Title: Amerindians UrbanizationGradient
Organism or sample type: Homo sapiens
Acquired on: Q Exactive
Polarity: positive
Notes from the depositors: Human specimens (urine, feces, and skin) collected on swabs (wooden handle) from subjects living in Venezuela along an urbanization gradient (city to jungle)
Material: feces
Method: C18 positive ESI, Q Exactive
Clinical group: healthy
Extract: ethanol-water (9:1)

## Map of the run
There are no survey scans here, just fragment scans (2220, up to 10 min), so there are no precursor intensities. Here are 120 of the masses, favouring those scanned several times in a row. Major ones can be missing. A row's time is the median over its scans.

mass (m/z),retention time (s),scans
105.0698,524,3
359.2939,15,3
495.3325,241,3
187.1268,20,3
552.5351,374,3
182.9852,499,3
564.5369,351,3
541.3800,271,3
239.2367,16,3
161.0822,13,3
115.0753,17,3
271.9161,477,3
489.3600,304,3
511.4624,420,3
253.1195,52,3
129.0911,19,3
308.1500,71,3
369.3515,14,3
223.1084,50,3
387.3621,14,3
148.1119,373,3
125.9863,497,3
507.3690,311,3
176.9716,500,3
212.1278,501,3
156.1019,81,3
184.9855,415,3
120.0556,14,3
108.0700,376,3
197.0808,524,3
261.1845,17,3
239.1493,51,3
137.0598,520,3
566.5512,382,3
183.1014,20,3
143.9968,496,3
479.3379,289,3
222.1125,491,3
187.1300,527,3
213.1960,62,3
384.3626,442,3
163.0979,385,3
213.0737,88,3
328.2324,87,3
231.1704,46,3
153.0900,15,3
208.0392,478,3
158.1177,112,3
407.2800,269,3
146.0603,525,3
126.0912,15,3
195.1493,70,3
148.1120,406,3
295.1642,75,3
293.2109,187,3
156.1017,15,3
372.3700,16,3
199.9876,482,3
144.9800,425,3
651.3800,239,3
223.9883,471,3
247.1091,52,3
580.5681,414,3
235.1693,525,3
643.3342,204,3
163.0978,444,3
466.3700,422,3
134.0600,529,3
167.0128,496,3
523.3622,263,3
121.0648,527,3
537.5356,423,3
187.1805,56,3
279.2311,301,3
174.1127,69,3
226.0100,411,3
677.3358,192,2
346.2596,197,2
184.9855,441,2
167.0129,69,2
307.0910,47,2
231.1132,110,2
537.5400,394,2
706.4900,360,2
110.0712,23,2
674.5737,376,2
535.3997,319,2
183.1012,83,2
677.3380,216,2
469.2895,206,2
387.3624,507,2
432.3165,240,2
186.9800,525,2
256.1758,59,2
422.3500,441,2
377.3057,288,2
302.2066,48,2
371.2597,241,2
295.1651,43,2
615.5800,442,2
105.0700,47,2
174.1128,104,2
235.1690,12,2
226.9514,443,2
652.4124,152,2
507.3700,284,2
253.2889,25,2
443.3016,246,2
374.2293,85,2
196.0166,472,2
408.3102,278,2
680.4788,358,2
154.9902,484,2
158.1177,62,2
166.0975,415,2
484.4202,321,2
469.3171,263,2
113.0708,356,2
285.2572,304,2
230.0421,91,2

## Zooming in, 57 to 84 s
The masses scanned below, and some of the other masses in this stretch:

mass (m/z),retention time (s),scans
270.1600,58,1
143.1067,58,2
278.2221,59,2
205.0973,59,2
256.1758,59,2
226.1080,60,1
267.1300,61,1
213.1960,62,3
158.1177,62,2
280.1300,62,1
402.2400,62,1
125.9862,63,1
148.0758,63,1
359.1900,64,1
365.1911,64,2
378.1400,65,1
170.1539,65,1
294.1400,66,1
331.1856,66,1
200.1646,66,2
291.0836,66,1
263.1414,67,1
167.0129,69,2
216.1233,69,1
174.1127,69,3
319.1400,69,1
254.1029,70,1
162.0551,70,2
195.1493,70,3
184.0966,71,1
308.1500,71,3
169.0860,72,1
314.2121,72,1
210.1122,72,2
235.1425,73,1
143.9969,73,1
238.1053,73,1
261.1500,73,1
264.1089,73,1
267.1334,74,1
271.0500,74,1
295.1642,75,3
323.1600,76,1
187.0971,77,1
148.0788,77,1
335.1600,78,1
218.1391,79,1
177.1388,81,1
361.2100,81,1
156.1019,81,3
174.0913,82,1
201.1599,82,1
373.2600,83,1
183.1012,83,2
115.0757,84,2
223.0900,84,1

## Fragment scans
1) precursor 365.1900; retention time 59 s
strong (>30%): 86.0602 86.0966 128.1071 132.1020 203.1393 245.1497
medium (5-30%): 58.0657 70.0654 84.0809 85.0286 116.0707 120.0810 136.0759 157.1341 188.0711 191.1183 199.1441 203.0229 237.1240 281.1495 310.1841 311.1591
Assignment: C15H29N2O8+; most likely C15H28N2O8 as [M+H]+. No structure assigned. Confidence 0.94.
Peak formulas, by exact mass:
  58.0657 C3H8N+
  70.0654 C4H8N+
  84.0809 C5H10N+
  85.0286 C4H5O2+
  86.0602 C4H8NO+
  86.0966 C5H12N+
  116.0707 C5H10NO2+
  120.0810 C8H10N+
  128.1071 C7H14NO+
  132.1020 C6H14NO2+
  136.0759 C8H10NO+
  157.1341 C8H17N2O+
  188.0711 C11H10NO2+
  191.1183 C11H15N2O+
  199.1441 C10H19N2O2+
  203.1393 C9H19N2O3+
  237.1240 C12H17N2O3+
  245.1497 C11H21N2O4+
  281.1495 C14H21N2O4+
  310.1841 C13H28NO7+
  311.1591 C15H23N2O5+

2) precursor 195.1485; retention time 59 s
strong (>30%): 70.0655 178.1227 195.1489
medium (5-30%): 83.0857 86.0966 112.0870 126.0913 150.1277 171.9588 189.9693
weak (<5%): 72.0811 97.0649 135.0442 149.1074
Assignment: Tentative composition C11H19N2O+. Confidence 0.74.
Peak formulas, by exact mass:
  70.0655 C4H8N+
  72.0811 C4H10N+
  83.0857 C6H11+
  86.0966 C5H12N+
  97.0649 C6H9O+
  126.0913 C7H12NO+
  149.1074 C9H13N2+
  150.1277 C10H16N+
  178.1227 C11H16NO+
  195.1489 precursor

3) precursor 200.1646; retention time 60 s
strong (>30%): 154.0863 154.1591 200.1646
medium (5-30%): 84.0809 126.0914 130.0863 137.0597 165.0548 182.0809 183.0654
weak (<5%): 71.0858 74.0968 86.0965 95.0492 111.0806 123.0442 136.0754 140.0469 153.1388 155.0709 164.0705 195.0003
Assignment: C11H22NO2+; most likely C11H21NO2 as [M+H]+. No structure assigned.

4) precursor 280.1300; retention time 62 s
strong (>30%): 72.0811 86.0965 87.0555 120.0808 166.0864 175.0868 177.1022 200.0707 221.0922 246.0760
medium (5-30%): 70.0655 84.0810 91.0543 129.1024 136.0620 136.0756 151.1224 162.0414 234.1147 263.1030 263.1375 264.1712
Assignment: Level 3: C13H17N3O4 | [M+H]+ | asparaginyl-phenylalanine or isomer | NC(=O)CC(N)C(=O)NC(Cc1ccccc1)C(=O)O.
Peak formulas, by exact mass:
  70.0655 C4H8N+
  72.0811 C4H10N+
  84.0810 C5H10N+
  86.0965 C5H12N+
  87.0555 C3H7N2O+
  91.0543 C7H7+
  120.0808 C8H10N+
  166.0864 C9H12NO2+
  175.0868 C10H11N2O+
  177.1022 C10H13N2O+
  200.0707 C12H10NO2+
  221.0922 C11H13N2O3+
  263.1030 C13H15N2O4+

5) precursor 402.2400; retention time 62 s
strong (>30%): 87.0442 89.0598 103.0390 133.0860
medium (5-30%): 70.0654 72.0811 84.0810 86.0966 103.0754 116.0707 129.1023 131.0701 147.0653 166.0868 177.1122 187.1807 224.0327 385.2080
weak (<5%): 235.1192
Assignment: Fragments with one fitting formula: 116.0707 C5H10NO2+, 103.0390 C4H7O3+, 89.0598 C4H9O2+, 87.0442 C4H7O2+, 86.0966 C5H12N+, 84.0810 C5H10N+, 72.0811 C4H10N+, 70.0654 C4H8N+. Commonly read as 89.0598 (polyethylene glycol unit), 86.0966 (leucine or isoleucine immonium), though other structures fit.

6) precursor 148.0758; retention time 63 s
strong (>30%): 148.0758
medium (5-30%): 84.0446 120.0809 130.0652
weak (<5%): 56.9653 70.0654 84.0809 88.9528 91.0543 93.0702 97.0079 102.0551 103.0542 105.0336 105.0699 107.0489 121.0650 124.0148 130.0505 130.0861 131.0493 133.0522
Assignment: Ion formula C9H10NO+; adduct and structure open. Possibly formed in the source. Confidence 1.00.
Peak formulas, by exact mass:
  84.0446 C4H6NO+
  91.0543 C7H7+
  93.0702 C7H9+
  103.0542 C8H7+
  105.0336 C7H5O+
  105.0699 C8H9+
  107.0489 C7H7O+
  120.0809 C8H10N+
  121.0650 C8H9O+
  130.0652 C9H8N+
  131.0493 C9H7O+
  133.0522 C8H7NO+•
  148.0758 precursor

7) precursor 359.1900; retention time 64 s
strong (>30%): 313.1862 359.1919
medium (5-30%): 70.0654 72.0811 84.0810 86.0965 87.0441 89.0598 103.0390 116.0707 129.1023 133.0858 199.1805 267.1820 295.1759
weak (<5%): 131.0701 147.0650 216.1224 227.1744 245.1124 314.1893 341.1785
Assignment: Tentative composition C15H27N4O6+. Confidence 0.72.
Peak formulas, by exact mass:
  70.0654 C4H8N+
  72.0811 C4H10N+
  84.0810 C5H10N+
  86.0965 C5H12N+
  87.0441 C4H7O2+
  89.0598 C4H9O2+
  103.0390 C4H7O3+
  116.0707 C5H10NO2+
  129.1023 C6H13N2O+
  131.0701 C6H11O3+
  133.0858 C6H13O3+
  147.0650 C6H11O4+
  199.1805 C11H23N2O+
  216.1224 C10H18NO4+
  227.1744 C12H23N2O2+
  245.1124 C10H17N2O5+
  295.1759 C14H23N4O3+
  313.1862 C14H25N4O4+
  359.1919 precursor

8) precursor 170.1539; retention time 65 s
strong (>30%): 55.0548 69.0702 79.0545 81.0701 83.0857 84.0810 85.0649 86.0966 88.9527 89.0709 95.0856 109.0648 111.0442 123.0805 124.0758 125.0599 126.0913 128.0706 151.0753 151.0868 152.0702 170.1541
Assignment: C10H20NO+; most likely C10H19NO as [M+H]+. No structure assigned. Confidence 0.82.
Peak formulas, by exact mass:
  55.0548 C4H7+
  69.0702 C5H9+
  79.0545 C6H7+
  81.0701 C6H9+
  83.0857 C6H11+
  84.0810 C5H10N+
  85.0649 C5H9O+
  86.0966 C5H12N+
  95.0856 C7H11+
  126.0913 C7H12NO+
  170.1541 precursor

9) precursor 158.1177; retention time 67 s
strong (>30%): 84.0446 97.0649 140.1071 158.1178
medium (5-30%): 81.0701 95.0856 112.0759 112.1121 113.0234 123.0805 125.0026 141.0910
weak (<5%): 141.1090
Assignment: C8H16NO2+; most likely C8H15NO2 as [M+H]+. No structure assigned. Confidence 0.73.
Peak formulas, by exact mass:
  81.0701 C6H9+
  84.0446 C4H6NO+
  95.0856 C7H11+
  97.0649 C6H9O+
  112.0759 C6H10NO+
  112.1121 C7H14N+
  123.0805 C8H11O+
  140.1071 C8H14NO+
  141.0910 C8H13O2+
  158.1178 precursor

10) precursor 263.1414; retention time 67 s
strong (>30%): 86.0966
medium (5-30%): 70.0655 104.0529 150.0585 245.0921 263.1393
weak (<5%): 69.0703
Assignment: C11H23N2O3S+; most likely C11H22N2O3S as [M+H]+. No structure assigned. Confidence 0.93.
Possible structures for C11H22N2O3S [M+H]+ (probability):
  Leu-met, CSCCC(NC(=O)C(N)CC(C)C)C(=O)O (0.17)
  H-Ile-Met-OH, CCC(C)C(N)C(=O)NC(CCSC)C(=O)O (0.07)
  none of these (0.76)
Peak formulas, by exact mass:
  69.0703 C5H9+
  70.0655 C4H8N+
  86.0966 C5H12N+
  104.0529 C4H10NS+
  150.0585 C5H12NO2S+

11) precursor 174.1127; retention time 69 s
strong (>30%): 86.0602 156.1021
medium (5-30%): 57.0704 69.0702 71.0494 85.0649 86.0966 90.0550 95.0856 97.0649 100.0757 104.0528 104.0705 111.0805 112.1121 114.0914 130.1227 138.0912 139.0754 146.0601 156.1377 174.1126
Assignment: Ion formula C8H16NO3+; adduct and structure open. Confidence 1.00.
Peak formulas, by exact mass:
  57.0704 C4H9+
  69.0702 C5H9+
  71.0494 C4H7O+
  85.0649 C5H9O+
  86.0602 C4H8NO+
  86.0966 C5H12N+
  90.0550 C3H8NO2+
  95.0856 C7H11+
  97.0649 C6H9O+
  100.0757 C5H10NO+
  104.0705 C4H10NO2+
  111.0805 C7H11O+
  112.1121 C7H14N+
  114.0914 C6H12NO+
  130.1227 C7H16NO+
  138.0912 C8H12NO+
  139.0754 C8H11O2+
  156.1021 C8H14NO2+
  174.1126 precursor

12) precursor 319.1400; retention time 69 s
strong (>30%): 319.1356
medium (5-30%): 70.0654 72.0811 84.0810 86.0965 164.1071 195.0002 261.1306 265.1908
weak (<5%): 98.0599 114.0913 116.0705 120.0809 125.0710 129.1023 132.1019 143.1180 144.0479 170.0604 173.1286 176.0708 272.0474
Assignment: Fragments with one fitting formula: 120.0809 C8H10N+, 116.0705 C5H10NO2+, 86.0965 C5H12N+, 84.0810 C5H10N+, 72.0811 C4H10N+, 70.0654 C4H8N+. Commonly read as 86.0965 (leucine or isoleucine immonium), 84.0810 (lysine or pipecolate immonium), 70.0654 (proline immonium), though other structures fit.

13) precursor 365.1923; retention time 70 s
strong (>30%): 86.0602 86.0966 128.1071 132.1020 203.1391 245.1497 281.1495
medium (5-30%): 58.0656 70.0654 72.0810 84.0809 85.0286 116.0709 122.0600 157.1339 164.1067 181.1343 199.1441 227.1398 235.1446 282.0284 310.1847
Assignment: C15H29N2O8+; most likely C15H28N2O8 as [M+H]+. No structure assigned. Confidence 0.96. Class: Carboxylic acids and derivatives.
Peak formulas, by exact mass:
  58.0656 C3H8N+
  70.0654 C4H8N+
  72.0810 C4H10N+
  84.0809 C5H10N+
  85.0286 C4H5O2+
  86.0602 C4H8NO+
  86.0966 C5H12N+
  116.0709 C5H10NO2+
  122.0600 C7H8NO+
  128.1071 C7H14NO+
  132.1020 C6H14NO2+
  157.1339 C8H17N2O+
  164.1067 C10H14NO+
  181.1343 C10H17N2O+
  199.1441 C10H19N2O2+
  203.1391 C9H19N2O3+
  227.1398 C11H19N2O3+
  235.1446 C13H19N2O2+
  245.1497 C11H21N2O4+
  281.1495 C14H21N2O4+
  310.1847 C13H28NO7+

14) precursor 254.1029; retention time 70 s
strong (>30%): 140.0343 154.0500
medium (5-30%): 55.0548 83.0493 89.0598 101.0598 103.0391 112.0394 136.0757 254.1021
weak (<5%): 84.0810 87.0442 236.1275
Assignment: C12H16NO5+; most likely C12H15NO5 as [M+H]+. No structure assigned. Confidence 0.96.
Peak formulas, by exact mass:
  55.0548 C4H7+
  83.0493 C5H7O+
  84.0810 C5H10N+
  87.0442 C4H7O2+
  89.0598 C4H9O2+
  101.0598 C5H9O2+
  103.0391 C4H7O3+
  112.0394 C5H6NO2+
  136.0757 C8H10NO+
  140.0343 C6H6NO3+
  154.0500 C7H8NO3+
  254.1021 precursor

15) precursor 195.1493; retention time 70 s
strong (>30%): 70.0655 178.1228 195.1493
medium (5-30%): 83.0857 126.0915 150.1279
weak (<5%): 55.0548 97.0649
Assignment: Ion formula C11H19N2O+; adduct and structure open. Confidence 0.99.
Peak formulas, by exact mass:
  55.0548 C4H7+
  70.0655 C4H8N+
  83.0857 C6H11+
  97.0649 C6H9O+
  126.0915 C7H12NO+
  150.1279 C10H16N+
  178.1228 C11H16NO+
  195.1493 precursor

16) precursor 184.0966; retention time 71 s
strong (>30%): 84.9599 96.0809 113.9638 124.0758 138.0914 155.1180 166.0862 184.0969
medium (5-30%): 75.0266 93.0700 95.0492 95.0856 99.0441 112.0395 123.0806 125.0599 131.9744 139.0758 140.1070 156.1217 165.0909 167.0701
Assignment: C9H14NO3+; most likely C9H13NO3 as [M+H]+. No structure assigned. Confidence 0.81.
Peak formulas, by exact mass:
  93.0700 C7H9+
  95.0492 C6H7O+
  95.0856 C7H11+
  96.0809 C6H10N+
  99.0441 C5H7O2+
  112.0395 C5H6NO2+
  123.0806 C8H11O+
  124.0758 C7H10NO+
  125.0599 C7H9O2+
  138.0914 C8H12NO+
  139.0758 C8H11O2+
  140.1070 C8H14NO+
  166.0862 C9H12NO2+
  167.0701 C9H11O3+
  184.0969 precursor

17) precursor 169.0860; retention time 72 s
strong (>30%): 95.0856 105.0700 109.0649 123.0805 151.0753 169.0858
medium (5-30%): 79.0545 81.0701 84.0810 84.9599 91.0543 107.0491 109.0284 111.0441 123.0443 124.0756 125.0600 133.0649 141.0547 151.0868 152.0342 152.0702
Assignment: Neutral losses: H2O to 151.0753, CH2O2 to 123.0805, C2H4O2 to 109.0649, CH2O2 + H2O to 105.0700. Fragments with one fitting formula: 105.0700 C8H9+, 95.0856 C7H11+, 91.0543 C7H7+, 81.0701 C6H9+, 79.0545 C6H7+.

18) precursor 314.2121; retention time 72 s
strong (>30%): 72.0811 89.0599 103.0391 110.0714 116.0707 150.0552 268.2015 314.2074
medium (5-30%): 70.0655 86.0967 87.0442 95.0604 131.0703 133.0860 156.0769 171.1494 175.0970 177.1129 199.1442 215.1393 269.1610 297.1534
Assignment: Fragments with one fitting formula: 116.0707 C5H10NO2+, 103.0391 C4H7O3+, 95.0604 C5H7N2+, 89.0599 C4H9O2+, 87.0442 C4H7O2+, 86.0967 C5H12N+, 72.0811 C4H10N+, 70.0655 C4H8N+. Commonly read as 89.0599 (polyethylene glycol unit), 70.0655 (proline immonium), though other structures fit.

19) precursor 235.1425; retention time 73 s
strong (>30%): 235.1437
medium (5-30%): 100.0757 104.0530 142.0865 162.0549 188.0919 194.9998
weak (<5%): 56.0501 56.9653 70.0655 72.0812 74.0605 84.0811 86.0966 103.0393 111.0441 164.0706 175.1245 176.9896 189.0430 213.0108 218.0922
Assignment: Tentative composition C13H19N2O2+. This scan alone may not settle the call.

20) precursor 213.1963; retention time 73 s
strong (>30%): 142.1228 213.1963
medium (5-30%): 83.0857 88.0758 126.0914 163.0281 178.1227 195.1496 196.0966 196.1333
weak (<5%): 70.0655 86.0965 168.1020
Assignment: C12H25N2O+; most likely C12H24N2O as [M+H]+. No structure assigned. Confidence 0.91.
Peak formulas, by exact mass:
  70.0655 C4H8N+
  83.0857 C6H11+
  86.0965 C5H12N+
  88.0758 C4H10NO+
  126.0914 C7H12NO+
  142.1228 C8H16NO+
  213.1963 precursor

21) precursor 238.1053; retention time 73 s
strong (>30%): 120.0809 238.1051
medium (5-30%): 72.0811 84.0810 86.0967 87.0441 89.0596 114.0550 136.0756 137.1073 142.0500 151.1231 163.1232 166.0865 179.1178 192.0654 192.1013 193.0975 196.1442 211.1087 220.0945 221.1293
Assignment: Neutral losses: H2O to 220.0945. Fragments with one fitting formula: 142.0500 C6H8NO3+, 114.0550 C5H8NO2+, 89.0596 C4H9O2+, 87.0441 C4H7O2+, 86.0967 C5H12N+, 84.0810 C5H10N+, 72.0811 C4H10N+. Commonly read as 89.0596 (polyethylene glycol unit), 86.0967 (leucine or isoleucine immonium), 84.0810 (lysine or pipecolate immonium), though other structures fit.

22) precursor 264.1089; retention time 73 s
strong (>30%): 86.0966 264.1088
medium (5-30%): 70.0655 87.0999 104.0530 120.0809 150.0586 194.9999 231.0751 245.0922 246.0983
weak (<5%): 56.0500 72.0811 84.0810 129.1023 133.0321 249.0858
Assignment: Formula candidates: C11H22NO2S2+ 0.09. Neutral losses: H2O to 246.0983. Fragments with one fitting formula: 120.0809 C8H10N+, 86.0966 C5H12N+, 84.0810 C5H10N+, 70.0655 C4H8N+, 56.0500 C3H6N+. Commonly read as 120.0809 (phenylalanine immonium), 86.0966 (leucine or isoleucine immonium), 70.0655 (proline immonium), though other structures fit.

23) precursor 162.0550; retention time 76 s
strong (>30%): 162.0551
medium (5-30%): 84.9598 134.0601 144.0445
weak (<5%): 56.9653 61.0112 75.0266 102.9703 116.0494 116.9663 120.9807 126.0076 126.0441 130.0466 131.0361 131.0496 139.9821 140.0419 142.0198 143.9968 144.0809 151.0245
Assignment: Tentative composition C9H8NO2+.

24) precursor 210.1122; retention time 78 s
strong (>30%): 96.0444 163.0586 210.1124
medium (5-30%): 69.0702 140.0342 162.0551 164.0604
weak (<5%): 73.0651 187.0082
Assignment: Tentative composition C11H16NO3+. Confidence 0.76.
Possible structures for C11H15NO3 [M+H]+ (probability):
  2-(3-hydroxypyridin-1-ium-1-yl)-4-methylpentanoate, CC(C)CC(C(=O)[O-])[n+]1cccc(O)c1 (0.14)
  none of these (0.86)
Peak formulas, by exact mass:
  69.0702 C5H9+
  73.0651 C4H9O+
  96.0444 C5H6NO+
  140.0342 C6H6NO3+
  162.0551 C9H8NO2+
  210.1124 precursor

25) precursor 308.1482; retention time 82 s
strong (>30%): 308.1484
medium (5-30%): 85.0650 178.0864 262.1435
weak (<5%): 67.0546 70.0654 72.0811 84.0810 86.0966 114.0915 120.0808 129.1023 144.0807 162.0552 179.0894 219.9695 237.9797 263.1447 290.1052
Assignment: Tentative composition C16H22NO5+. Confidence 0.56.
Peak formulas, by exact mass:
  67.0546 C5H7+
  70.0654 C4H8N+
  72.0811 C4H10N+
  84.0810 C5H10N+
  85.0650 C5H9O+
  86.0966 C5H12N+
  114.0915 C6H12NO+
  120.0808 C8H10N+
  144.0807 C10H10N+
  162.0552 C9H8NO2+
  178.0864 C10H12NO2+
  262.1435 C15H20NO3+
  308.1484 precursor

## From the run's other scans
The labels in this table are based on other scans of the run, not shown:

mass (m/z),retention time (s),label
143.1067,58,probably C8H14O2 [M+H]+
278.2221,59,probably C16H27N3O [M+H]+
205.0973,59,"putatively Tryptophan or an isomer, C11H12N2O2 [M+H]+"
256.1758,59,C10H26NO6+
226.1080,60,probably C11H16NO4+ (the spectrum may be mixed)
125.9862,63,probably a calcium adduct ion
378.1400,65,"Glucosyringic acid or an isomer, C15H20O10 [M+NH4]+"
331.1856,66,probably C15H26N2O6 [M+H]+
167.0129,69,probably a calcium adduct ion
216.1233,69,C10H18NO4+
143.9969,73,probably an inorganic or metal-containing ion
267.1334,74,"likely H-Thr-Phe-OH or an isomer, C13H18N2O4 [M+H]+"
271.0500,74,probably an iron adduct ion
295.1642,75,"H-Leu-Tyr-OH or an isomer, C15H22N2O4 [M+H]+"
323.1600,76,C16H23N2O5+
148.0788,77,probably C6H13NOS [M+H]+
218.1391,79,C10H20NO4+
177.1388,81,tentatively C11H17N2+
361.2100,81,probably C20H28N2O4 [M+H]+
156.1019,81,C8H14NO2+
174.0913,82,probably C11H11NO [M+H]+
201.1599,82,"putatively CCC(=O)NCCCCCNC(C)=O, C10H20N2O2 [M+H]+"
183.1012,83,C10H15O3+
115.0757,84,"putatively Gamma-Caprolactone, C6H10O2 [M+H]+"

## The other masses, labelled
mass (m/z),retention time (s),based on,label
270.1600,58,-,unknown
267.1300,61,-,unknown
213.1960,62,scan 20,probably C12H24N2O [M+H]+
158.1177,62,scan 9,probably C8H15NO2 [M+H]+
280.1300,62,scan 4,"tentatively asparaginyl-phenylalanine or an isomer, C13H17N3O4 [M+H]+"
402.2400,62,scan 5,unknown
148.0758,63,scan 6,C9H10NO+
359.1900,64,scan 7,tentatively C15H27N4O6+
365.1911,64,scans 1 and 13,probably C15H28N2O8 [M+H]+
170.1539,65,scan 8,probably C10H19NO [M+H]+
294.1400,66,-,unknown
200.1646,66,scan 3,probably C11H21NO2 [M+H]+
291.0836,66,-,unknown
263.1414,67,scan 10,probably C11H22N2O3S [M+H]+
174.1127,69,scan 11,C8H16NO3+
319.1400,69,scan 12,unknown
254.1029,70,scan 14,probably C12H15NO5 [M+H]+
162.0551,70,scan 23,tentatively C9H8NO2+
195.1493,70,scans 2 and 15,tentatively C11H19N2O+
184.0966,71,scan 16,probably C9H13NO3 [M+H]+
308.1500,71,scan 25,tentatively C16H22NO5+
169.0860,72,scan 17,unknown
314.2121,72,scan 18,unknown
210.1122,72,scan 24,tentatively C11H16NO3+
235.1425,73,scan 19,tentatively C13H19N2O2+
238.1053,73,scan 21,unknown
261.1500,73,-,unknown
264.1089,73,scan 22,unknown
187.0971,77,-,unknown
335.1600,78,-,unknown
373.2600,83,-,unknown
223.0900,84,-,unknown